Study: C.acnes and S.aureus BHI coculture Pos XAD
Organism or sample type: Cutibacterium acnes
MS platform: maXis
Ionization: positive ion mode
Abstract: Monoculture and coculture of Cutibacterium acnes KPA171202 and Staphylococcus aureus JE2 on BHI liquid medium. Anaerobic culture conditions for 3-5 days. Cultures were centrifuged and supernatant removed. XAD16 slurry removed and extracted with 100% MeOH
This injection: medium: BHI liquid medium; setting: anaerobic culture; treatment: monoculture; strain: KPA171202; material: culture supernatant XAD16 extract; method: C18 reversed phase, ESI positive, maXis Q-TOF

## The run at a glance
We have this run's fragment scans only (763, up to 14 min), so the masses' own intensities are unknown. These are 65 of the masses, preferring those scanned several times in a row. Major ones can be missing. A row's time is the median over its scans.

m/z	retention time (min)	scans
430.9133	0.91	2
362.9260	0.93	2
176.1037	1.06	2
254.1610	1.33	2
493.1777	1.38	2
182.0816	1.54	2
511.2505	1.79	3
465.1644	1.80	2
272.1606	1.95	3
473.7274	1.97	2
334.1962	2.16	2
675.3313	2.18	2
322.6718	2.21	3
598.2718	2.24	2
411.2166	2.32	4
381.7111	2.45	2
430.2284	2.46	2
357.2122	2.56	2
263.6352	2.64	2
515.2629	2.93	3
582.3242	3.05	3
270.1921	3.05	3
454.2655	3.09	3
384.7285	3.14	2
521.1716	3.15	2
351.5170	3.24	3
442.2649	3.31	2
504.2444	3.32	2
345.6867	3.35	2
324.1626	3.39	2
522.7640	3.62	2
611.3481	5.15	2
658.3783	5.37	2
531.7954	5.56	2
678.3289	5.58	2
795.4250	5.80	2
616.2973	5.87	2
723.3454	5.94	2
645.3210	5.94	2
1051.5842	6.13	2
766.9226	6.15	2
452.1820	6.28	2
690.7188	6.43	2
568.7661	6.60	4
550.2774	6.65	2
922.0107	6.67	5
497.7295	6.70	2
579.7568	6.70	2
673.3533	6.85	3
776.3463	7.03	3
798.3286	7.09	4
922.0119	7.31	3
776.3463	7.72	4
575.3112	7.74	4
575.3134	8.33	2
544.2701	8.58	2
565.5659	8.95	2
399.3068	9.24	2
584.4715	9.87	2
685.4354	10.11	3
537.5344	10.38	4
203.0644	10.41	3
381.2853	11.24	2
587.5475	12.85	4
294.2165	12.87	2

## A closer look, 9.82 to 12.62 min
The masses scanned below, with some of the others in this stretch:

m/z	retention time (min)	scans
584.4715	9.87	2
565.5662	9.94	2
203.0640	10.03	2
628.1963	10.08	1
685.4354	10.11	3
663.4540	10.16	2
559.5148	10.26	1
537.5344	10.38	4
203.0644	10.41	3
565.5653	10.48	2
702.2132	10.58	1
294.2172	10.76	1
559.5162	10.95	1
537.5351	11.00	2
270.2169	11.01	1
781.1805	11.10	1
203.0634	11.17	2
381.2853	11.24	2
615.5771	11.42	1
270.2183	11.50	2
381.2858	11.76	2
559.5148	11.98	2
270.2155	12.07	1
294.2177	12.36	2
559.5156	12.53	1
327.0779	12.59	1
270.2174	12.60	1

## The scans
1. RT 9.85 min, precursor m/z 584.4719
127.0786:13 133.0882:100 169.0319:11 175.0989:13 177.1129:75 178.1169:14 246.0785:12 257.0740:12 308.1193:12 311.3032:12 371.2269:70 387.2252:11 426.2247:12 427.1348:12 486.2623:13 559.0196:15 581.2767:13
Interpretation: Tentative composition C30H66NO9+. This scan alone may not settle the call.

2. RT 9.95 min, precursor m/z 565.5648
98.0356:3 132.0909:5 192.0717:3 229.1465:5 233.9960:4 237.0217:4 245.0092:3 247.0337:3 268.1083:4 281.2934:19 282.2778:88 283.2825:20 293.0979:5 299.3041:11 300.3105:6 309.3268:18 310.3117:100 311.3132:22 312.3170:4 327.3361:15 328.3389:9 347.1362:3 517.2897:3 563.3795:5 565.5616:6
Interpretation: Composition C36H73N2O2+; not identified further. This scan alone may not settle the call.

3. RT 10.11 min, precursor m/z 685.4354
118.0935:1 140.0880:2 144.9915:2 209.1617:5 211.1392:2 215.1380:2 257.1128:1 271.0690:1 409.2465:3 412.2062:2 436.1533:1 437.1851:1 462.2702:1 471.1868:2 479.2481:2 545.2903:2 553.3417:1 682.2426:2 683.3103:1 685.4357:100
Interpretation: Composition C42H63NaO4P+; not identified further. Another ion of the same compound would help confirm this.

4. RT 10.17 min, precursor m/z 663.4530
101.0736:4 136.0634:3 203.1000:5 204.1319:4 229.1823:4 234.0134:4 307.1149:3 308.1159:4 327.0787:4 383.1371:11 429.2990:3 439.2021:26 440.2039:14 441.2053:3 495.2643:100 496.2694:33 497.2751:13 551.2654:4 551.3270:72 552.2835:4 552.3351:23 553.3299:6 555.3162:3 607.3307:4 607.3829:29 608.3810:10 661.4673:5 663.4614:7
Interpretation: Tentative composition C42H64O4P+. Another ion of the same compound would help confirm this.

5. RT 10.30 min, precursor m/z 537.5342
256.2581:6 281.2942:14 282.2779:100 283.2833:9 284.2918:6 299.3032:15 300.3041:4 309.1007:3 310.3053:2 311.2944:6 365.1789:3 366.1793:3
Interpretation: Composition C34H69N2O2+; not identified further. This scan alone may not settle the call.

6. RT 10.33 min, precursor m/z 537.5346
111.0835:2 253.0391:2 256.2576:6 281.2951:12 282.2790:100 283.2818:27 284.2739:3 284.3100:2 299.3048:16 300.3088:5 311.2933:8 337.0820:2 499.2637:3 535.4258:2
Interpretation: Composition C34H69N2O2+; not identified further. This scan alone may not settle the call.

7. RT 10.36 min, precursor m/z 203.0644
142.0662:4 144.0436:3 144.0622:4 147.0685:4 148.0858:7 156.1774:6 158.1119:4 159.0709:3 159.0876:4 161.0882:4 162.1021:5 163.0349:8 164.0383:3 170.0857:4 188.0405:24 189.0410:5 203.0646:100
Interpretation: Composition C11H11N2S+; not identified further. This scan alone may not settle the call.

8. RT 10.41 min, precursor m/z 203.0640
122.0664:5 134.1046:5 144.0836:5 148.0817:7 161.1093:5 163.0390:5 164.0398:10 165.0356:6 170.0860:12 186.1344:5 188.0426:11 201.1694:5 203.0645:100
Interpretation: Composition C11H11N2S+; not identified further. This scan alone may not settle the call.

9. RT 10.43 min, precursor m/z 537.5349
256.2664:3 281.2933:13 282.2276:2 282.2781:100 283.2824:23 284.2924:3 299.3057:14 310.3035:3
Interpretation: Composition C34H69N2O2+; not identified further. This scan alone may not settle the call.

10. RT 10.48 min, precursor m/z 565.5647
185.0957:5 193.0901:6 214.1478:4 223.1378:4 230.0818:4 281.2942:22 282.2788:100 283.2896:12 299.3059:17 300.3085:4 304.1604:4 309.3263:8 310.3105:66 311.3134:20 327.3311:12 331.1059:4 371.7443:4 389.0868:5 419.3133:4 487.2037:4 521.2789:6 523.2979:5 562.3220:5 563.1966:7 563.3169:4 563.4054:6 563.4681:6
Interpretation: Composition C36H73N2O2+; not identified further. This scan alone may not settle the call.

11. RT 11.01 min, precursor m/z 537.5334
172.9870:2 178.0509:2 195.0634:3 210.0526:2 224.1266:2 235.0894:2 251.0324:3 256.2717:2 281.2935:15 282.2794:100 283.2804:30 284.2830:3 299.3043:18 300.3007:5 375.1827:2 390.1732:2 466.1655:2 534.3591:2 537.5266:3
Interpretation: Ion C34H69N2O2+, likely [M+H]+ of C34H68N2O2; structure open. This scan alone may not settle the call. (p = 0.74).
Peaks:
- m/z 282.2794 C18H36NO+
Structure candidates for C34H68N2O2 [M+H]+, most likely first:
- N-[2-(hexadecanoylamino)ethyl]hexadecanamide, CCCCCCCCCCCCCCCC(=O)NCCNC(=O)CCCCCCCCCCCCCCC (0.22)
- 2-hexyl-N-[2-(2-hexyldecanoylamino)ethyl]decanamide, CCCCCCCCC(CCCCCC)C(=O)NCCNC(=O)C(CCCCCC)CCCCCCCC (0.03)
- not listed (0.75)

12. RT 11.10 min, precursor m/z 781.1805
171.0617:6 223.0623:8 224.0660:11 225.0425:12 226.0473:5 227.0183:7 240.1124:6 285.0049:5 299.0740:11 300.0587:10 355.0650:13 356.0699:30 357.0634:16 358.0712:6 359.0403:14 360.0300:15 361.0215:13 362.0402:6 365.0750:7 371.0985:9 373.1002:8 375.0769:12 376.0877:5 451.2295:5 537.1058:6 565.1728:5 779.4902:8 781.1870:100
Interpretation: Reads as siloxane background ion. This scan alone may not settle the call. (p = 0.93)

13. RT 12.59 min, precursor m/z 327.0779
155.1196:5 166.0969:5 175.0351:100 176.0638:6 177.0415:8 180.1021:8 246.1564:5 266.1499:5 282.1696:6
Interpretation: Candidate ion formulas, none certain: C11H16N2NaO8+ 0.09. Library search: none.

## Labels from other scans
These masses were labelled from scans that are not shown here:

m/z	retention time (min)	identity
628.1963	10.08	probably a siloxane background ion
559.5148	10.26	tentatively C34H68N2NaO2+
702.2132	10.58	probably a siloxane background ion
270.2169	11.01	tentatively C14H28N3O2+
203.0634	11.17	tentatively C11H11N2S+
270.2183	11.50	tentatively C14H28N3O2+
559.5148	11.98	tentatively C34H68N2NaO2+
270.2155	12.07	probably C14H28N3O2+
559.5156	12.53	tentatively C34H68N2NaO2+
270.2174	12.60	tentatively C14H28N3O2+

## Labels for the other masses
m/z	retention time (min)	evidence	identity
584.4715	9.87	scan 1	tentatively C30H66NO9+
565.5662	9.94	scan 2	probably C36H73N2O2+
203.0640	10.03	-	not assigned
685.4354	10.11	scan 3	probably C42H63NaO4P+
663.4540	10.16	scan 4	tentatively C42H64O4P+
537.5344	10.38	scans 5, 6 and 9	probably C34H69N2O2+
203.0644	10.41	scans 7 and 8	probably C11H11N2S+
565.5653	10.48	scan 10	probably C36H73N2O2+
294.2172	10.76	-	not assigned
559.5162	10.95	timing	probably [M+Na]+ of the molecule that gives 537.5351 (C34H68N2O2)
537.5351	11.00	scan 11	probably C34H68N2O2 [M+H]+
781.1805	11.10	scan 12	probably a siloxane background ion
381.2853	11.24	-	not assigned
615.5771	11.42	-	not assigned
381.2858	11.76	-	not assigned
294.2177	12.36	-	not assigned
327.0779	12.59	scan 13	not assigned

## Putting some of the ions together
- At 11.00 min, 2 masses probably come from one molecule, C34H68N2O2: 537.5351 [M+H]+ and 559.5162 [M+Na]+.